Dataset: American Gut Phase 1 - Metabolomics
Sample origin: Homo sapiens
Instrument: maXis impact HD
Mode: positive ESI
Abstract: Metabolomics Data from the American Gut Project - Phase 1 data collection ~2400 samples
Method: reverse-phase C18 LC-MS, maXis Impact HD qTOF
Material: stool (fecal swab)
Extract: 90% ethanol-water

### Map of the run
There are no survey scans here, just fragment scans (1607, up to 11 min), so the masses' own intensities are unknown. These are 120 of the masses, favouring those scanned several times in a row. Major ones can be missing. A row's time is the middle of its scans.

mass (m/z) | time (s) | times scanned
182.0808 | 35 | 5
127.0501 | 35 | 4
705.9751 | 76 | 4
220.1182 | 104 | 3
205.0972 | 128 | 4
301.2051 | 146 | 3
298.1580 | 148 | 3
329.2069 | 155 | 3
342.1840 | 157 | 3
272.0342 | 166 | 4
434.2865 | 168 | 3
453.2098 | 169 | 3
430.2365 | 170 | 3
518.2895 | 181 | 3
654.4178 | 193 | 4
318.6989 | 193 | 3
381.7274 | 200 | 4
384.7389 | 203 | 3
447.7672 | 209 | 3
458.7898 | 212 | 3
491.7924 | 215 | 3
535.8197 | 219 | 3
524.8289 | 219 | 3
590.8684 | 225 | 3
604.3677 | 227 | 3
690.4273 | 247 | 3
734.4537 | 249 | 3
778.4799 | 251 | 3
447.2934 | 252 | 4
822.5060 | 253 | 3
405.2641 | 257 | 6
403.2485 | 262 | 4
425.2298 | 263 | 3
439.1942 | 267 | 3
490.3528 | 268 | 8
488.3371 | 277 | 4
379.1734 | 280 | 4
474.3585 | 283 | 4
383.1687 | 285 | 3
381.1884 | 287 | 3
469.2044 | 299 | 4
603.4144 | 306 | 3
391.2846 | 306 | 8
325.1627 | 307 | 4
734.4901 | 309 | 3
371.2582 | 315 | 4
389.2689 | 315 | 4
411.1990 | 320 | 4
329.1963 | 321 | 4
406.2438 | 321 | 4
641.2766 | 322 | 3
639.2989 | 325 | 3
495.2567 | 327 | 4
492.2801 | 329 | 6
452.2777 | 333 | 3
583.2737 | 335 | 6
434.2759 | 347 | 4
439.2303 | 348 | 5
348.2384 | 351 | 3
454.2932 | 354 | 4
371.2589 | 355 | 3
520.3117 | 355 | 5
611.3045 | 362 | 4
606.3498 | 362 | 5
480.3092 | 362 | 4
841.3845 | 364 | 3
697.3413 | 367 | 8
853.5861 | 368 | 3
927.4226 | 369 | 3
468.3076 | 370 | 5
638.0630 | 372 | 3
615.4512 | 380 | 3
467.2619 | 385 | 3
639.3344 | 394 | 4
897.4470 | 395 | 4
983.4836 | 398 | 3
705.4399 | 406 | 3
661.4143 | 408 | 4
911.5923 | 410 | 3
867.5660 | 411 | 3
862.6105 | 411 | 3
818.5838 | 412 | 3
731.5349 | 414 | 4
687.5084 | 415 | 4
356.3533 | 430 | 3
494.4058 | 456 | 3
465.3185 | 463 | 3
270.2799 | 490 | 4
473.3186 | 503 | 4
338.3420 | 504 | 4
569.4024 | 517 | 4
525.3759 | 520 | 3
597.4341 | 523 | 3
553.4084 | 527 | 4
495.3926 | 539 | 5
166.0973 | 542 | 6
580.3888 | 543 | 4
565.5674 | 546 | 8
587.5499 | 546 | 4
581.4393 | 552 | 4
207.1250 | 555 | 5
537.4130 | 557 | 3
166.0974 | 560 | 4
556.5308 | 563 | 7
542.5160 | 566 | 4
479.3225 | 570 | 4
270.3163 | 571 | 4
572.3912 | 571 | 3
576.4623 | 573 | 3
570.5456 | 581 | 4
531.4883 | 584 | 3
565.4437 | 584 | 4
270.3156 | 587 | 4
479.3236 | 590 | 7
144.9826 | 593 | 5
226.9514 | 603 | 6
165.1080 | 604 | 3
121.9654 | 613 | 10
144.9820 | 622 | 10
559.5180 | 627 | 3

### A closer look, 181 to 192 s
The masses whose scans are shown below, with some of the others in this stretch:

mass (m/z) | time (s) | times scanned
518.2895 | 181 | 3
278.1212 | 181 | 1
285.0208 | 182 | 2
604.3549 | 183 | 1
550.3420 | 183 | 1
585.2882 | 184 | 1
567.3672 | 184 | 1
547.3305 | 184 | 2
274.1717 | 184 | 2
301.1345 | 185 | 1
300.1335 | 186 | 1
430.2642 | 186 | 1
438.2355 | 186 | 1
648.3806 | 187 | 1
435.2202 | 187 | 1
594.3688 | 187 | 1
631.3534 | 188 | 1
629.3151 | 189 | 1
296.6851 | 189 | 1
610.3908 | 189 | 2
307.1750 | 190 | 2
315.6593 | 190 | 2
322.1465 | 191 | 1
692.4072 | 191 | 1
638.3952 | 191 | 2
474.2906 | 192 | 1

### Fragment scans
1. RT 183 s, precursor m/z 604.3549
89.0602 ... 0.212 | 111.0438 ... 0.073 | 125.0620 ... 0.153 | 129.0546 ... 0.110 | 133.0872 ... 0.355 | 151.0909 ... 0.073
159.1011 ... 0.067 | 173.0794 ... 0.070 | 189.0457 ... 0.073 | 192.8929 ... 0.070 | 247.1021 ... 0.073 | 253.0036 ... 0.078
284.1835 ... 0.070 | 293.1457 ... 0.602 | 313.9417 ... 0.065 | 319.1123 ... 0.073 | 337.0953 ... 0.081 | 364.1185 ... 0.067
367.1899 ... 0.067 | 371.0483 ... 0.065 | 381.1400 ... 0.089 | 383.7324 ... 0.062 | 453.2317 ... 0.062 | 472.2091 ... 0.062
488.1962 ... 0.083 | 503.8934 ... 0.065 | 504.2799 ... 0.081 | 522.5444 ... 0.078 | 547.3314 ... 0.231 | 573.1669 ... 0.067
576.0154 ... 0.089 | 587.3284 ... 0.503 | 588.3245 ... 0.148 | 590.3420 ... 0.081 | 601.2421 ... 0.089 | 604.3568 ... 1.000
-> The ion is C26H54NO14+. A better scan would help confirm this.
Assigned peaks: 89.0602 C4H9O2+; 111.0438 C6H7O2+; 129.0546 C6H9O3+; 159.1011 C8H15O3+; 173.0794 C8H13O4+; 284.1835 C15H26NO4+; 337.0953 C9H21O13+; 504.2799 C24H42NO10+; 547.3314 C24H51O13+; 587.3284 C26H51O14+; 588.3245 C25H50NO14+; 604.3568 C26H54NO14+ precursor

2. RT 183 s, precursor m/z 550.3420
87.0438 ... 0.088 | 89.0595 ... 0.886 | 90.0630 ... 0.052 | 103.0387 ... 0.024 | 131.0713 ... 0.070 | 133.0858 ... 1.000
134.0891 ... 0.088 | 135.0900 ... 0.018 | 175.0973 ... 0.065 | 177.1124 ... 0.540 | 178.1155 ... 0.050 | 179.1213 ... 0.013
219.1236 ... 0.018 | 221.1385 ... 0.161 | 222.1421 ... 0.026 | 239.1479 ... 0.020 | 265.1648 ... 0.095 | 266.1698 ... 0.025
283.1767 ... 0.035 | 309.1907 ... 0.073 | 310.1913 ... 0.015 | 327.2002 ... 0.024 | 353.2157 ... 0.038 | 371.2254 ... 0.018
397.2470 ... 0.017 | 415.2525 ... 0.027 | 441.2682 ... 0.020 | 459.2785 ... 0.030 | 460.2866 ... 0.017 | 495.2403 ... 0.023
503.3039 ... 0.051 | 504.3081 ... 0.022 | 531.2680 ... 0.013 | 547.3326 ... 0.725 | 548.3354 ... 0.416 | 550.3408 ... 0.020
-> Ion C23H52NO13+, likely [M+NH4]+ of C23H48O13; structure open. Likely class: Organooxygen compounds.
Assigned peaks: 87.0438 C4H7O2+; 89.0595 C4H9O2+; 177.1124 C8H17O4+; 221.1385 C10H21O5+; 265.1648 C12H25O6+; 503.3039 C22H47O12+
Possible structures for C23H48O13 [M+NH4]+ (probability): OCCOCCOCCOCCOCCOCCOCCOCCOCCOCCOCCOCO (in silico): 0.06; OCCOCCOCCOCCOCCOCCOCCOCCOCCOCCOCC(O)CO (in silico): 0.05; something else: 0.89

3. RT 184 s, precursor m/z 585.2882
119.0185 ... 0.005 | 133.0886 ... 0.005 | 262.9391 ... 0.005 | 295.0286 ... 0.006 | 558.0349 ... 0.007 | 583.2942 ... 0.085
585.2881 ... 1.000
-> Best ion formula, uncertain: C24H50KO13+. This ion alone may not settle the call.

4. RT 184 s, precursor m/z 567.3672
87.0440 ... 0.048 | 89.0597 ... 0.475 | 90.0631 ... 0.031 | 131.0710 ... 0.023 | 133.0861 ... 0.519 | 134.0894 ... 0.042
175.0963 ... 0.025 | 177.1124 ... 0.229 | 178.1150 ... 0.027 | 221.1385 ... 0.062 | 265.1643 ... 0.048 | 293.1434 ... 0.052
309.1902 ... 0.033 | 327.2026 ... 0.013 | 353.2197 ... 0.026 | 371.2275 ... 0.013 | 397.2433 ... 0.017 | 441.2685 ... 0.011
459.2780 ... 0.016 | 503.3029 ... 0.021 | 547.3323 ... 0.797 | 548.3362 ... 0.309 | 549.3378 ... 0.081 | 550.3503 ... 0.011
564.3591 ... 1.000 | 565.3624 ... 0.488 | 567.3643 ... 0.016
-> Small ions: 89.0597 C4H9O2+. No formula scored well. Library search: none.

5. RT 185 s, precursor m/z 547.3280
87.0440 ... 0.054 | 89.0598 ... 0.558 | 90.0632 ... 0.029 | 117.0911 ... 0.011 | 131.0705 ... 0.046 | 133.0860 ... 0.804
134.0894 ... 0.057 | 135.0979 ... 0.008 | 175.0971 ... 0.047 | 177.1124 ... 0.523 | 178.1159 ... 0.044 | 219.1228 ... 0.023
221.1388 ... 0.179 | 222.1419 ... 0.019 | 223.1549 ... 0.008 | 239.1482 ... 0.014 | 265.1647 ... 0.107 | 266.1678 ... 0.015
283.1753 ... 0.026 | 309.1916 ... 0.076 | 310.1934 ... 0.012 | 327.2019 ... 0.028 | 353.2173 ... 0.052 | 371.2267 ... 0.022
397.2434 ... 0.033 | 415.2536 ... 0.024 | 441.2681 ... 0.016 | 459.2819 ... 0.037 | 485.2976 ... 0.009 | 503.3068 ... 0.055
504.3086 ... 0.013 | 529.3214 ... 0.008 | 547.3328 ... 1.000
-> [M+H]+ of C24H50O13, probably dodecaethylene glycol, OCCOCCOCCOCCOCCOCCOCCOCCOCCOCCOCCOCCO. Likely class: Organooxygen compounds.
Assigned peaks: 87.0440 C4H7O2+; 89.0598 C4H9O2+ (*CCOCCO); 131.0705 C6H11O3+; 175.0971 C8H15O4+; 177.1124 C8H17O4+ (*CCOCCOCCOCCO); 221.1388 C10H21O5+ (*CCOCCOCCOCCOCCO); 265.1647 C12H25O6+ (*CCOCCOCCOCCOCCOCCO); 309.1916 C14H29O7+ (*CCOCCOCCOCCOCCOCCOCCO); 353.2173 C16H33O8+ (*CCOCCOCCOCCOCCOCCOCCOCCO); 397.2434 C18H37O9+ (*CCOCCOCCOCCOCCOCCOCCOCCOCCO); 459.2819 C20H43O11+ (*OCCOCCOCCOCCOCCOCCOCCOCCOCCOCCO); 503.3068 C22H47O12+; 547.3328 C24H51O13+ precursor
Possible structures for C24H50O13 [M+H]+ (probability): dodecaethylene glycol, OCCOCCOCCOCCOCCOCCOCCOCCOCCOCCOCCOCCO: 0.71; something else: 0.29

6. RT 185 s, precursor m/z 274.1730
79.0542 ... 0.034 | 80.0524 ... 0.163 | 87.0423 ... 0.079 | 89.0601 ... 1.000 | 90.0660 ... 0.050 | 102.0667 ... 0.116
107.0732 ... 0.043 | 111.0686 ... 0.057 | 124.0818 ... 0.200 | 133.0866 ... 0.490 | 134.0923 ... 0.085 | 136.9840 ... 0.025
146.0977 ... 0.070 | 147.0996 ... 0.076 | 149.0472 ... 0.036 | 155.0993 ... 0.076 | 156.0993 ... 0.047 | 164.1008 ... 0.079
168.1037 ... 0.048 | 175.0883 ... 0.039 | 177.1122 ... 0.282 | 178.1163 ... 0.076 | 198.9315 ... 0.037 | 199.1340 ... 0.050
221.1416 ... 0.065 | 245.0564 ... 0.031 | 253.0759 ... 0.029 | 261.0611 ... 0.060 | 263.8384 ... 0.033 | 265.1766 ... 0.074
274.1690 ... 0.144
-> Small ions: 89.0601 C4H9O2+. No formula scored well. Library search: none.

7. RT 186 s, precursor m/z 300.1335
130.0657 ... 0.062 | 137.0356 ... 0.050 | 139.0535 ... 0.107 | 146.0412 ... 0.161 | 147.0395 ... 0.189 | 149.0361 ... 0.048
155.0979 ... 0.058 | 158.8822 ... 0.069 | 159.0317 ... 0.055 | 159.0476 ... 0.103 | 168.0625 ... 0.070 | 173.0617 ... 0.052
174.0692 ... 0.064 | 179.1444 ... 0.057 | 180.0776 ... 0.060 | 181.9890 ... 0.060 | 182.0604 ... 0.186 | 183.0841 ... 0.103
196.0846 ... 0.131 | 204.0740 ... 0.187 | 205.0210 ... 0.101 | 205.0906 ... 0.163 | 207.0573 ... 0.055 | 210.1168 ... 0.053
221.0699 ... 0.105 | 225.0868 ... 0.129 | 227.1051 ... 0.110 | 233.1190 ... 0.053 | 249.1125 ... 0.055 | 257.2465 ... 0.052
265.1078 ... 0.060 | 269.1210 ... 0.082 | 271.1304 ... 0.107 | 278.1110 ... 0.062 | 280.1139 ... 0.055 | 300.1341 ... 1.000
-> Best ion formula, uncertain: C11H19ClN7O+. A better scan would help confirm this.

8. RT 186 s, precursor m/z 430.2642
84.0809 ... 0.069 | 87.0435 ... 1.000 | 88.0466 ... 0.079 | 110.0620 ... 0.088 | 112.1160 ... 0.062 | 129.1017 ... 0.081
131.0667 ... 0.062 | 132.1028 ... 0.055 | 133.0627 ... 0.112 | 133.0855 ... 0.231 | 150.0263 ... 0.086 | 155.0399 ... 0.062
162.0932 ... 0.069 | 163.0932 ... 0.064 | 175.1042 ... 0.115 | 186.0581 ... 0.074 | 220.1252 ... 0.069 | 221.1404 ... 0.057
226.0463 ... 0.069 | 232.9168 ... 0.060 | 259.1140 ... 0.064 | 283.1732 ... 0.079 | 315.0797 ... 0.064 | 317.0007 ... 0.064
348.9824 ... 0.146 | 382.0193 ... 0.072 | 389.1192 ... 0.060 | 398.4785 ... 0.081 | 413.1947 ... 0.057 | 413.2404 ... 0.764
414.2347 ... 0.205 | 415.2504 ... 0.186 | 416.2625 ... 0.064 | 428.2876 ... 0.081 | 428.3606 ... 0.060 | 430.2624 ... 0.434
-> Best ion formula, uncertain: C18H40NO10+. This ion alone may not settle the call.
Assigned peaks: 87.0435 C4H7O2+; 283.1732 C12H27O7+; 414.2347 C17H36NO10+; 430.2624 C18H40NO10+ precursor

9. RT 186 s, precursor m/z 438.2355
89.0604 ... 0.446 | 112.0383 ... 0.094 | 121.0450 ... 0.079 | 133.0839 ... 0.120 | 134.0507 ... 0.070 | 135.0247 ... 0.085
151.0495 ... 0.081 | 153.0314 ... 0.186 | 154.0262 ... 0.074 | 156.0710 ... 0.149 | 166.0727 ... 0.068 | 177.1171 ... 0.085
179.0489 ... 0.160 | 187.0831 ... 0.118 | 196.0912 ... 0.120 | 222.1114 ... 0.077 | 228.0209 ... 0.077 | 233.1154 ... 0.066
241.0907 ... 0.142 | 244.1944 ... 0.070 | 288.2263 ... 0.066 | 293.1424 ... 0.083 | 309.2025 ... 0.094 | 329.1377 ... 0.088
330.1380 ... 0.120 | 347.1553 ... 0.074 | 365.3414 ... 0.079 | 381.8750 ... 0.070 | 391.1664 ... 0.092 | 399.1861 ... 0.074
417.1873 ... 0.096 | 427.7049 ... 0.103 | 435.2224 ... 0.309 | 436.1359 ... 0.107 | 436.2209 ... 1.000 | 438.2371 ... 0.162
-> Small ions: 112.0383 C5H6NO2+, 89.0604 C4H9O2+. No formula scored well. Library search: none.

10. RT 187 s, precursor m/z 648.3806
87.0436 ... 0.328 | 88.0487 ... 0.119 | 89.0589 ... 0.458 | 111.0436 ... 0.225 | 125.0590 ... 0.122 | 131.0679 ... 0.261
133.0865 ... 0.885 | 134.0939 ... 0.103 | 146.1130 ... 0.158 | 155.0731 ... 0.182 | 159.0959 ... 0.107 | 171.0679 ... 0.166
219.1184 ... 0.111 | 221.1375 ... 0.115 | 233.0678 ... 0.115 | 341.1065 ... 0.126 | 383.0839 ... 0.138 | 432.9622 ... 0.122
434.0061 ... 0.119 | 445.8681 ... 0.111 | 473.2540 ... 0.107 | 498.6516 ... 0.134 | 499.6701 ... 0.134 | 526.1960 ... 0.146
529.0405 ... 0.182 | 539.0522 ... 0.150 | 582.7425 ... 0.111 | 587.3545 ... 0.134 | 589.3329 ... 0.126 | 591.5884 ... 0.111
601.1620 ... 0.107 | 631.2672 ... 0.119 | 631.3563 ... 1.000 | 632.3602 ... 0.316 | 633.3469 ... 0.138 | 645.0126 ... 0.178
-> The ion is C28H58NO15+. A better scan would help confirm this.

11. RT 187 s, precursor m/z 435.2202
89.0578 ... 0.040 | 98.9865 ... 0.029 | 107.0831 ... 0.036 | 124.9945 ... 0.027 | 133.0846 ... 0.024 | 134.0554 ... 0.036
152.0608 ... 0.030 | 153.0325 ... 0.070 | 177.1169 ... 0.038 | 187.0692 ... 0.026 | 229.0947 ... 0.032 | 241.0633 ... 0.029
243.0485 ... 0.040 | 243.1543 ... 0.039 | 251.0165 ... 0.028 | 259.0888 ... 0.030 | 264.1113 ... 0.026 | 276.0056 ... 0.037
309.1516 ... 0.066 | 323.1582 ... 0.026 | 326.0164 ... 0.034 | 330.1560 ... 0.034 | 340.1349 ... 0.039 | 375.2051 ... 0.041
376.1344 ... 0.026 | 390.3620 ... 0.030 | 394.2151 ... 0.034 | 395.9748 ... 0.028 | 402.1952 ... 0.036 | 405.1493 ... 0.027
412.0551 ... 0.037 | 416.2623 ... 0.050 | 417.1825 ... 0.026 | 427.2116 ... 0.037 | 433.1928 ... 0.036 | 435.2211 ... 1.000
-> Best ion formula, uncertain: C18H36NaO10+. This ion alone may not settle the call.

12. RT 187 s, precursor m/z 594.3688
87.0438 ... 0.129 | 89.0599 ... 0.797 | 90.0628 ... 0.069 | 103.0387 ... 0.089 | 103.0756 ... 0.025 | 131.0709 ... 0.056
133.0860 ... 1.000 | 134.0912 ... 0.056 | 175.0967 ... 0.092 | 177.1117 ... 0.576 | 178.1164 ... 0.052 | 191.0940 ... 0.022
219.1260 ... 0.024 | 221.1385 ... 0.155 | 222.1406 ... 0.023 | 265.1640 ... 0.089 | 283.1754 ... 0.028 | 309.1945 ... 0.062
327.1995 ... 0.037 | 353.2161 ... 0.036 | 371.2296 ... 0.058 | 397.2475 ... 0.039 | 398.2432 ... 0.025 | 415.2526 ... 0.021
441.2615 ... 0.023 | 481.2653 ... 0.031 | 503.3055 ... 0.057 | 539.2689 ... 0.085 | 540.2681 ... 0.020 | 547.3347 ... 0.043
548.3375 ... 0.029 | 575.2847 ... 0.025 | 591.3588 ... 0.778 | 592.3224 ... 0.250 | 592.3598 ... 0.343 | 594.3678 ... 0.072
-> Ion C25H56NO14+, likely [M+NH4]+ of C25H52O14; structure open. Likely class: Organooxygen compounds.
Assigned peaks: 87.0438 C4H7O2+; 89.0599 C4H9O2+; 103.0387 C4H7O3+; 131.0709 C6H11O3+; 175.0967 C8H15O4+; 177.1117 C8H17O4+; 221.1385 C10H21O5+; 265.1640 C12H25O6+; 503.3055 C22H47O12+; 547.3347 C24H51O13+; 594.3678 C25H56NO14+ precursor
Possible structures for C25H52O14 [M+NH4]+ (probability): OCCOCCOCCOCCOCCOCCOCCOCCOCCOCCOCCOCCOCO (in silico): 0.08; OCCOCCOCCOCCOCCOCCOCCOCCOCCOCCOCCOCC(O)CO (in silico): 0.05; something else: 0.87

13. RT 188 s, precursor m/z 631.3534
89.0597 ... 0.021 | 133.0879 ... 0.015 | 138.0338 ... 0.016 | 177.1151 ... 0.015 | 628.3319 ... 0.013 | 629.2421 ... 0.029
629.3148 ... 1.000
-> Best ion formula, uncertain: C28H55O15+. A better scan would help confirm this. Much of the strong signal is not assigned to this ion.

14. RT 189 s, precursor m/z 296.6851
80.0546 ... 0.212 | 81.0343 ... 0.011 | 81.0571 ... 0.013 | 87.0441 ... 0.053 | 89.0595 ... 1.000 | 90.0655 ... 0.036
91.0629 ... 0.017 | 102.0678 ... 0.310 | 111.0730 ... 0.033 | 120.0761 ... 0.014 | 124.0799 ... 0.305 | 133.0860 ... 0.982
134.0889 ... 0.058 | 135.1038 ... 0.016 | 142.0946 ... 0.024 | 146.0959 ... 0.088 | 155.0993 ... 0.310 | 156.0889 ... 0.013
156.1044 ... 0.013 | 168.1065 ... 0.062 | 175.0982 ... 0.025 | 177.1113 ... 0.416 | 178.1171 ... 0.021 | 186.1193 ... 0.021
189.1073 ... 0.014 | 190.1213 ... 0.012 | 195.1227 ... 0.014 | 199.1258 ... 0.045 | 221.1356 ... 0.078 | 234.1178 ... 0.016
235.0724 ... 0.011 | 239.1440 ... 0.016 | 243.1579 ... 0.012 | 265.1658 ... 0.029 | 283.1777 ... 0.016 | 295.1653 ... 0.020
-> Small ions: 89.0595 C4H9O2+, 87.0441 C4H7O2+. No formula scored well. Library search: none.

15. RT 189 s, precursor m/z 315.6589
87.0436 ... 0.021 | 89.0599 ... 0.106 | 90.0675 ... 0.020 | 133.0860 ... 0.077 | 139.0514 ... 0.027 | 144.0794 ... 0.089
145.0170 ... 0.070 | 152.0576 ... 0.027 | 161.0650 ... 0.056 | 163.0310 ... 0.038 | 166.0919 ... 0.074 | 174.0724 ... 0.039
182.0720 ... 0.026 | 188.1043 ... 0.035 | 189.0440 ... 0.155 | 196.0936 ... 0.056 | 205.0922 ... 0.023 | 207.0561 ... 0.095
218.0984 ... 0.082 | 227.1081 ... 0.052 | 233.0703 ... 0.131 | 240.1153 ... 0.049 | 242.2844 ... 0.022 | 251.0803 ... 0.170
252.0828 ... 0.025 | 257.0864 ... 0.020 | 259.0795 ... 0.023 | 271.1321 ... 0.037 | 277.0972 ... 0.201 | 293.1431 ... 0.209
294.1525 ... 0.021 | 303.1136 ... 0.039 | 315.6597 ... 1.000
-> Small ions: 89.0599 C4H9O2+, 87.0436 C4H7O2+. No formula scored well. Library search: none.

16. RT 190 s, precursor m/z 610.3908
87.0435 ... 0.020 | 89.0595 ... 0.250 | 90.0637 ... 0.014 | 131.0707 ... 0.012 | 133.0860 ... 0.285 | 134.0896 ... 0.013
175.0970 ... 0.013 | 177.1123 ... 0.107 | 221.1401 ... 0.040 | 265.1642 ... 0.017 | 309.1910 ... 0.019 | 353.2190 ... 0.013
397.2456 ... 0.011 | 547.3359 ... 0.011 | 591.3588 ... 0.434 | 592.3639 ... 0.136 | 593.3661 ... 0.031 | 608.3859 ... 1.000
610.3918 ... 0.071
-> Small ions: 89.0595 C4H9O2+. No formula scored well. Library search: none.

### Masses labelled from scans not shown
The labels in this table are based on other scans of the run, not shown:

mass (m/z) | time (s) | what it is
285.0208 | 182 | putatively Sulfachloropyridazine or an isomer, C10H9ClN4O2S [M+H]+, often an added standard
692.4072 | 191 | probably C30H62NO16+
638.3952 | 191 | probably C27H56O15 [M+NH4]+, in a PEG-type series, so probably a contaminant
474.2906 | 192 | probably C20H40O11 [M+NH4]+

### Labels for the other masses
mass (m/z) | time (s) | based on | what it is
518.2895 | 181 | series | likely a PEG-type polymer or detergent, in a series with steps of C2H4O
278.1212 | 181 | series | likely a PEG-type polymer or detergent, in a series with steps of C2H4O
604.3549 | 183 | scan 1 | probably C26H54NO14+
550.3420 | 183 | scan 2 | probably C23H48O13 [M+NH4]+, in a PEG-type series, so probably a contaminant
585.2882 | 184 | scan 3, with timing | probably [M+K]+ of the molecule that gives 547.3305 (likely dodecaethylene glycol), usually a lab contaminant
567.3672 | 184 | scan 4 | unknown
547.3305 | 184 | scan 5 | likely dodecaethylene glycol, C24H50O13 [M+H]+, usually a lab contaminant
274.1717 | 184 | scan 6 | unknown
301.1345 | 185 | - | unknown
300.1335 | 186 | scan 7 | tentatively C11H19ClN7O+
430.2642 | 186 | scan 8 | tentatively C18H40NO10+
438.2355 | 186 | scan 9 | unknown
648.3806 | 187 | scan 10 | probably C28H58NO15+
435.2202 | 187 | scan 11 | tentatively C18H36NaO10+
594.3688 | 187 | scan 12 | probably C25H52O14 [M+NH4]+, in a PEG-type series, so probably a contaminant
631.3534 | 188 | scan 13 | tentatively C28H55O15+ (the spectrum may be mixed)
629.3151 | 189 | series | likely a PEG-type polymer or detergent, in a series with steps of C2H4O
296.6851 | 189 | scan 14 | unknown
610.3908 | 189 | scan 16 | unknown
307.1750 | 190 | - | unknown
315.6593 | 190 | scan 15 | unknown
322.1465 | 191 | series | likely a PEG-type polymer or detergent, in a series with steps of C2H4O

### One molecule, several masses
- At 184 s, 2 masses probably come from one molecule, likely dodecaethylene glycol (C24H50O13), usually a lab contaminant: 547.3305 [M+H]+ and 585.2882 [M+K]+.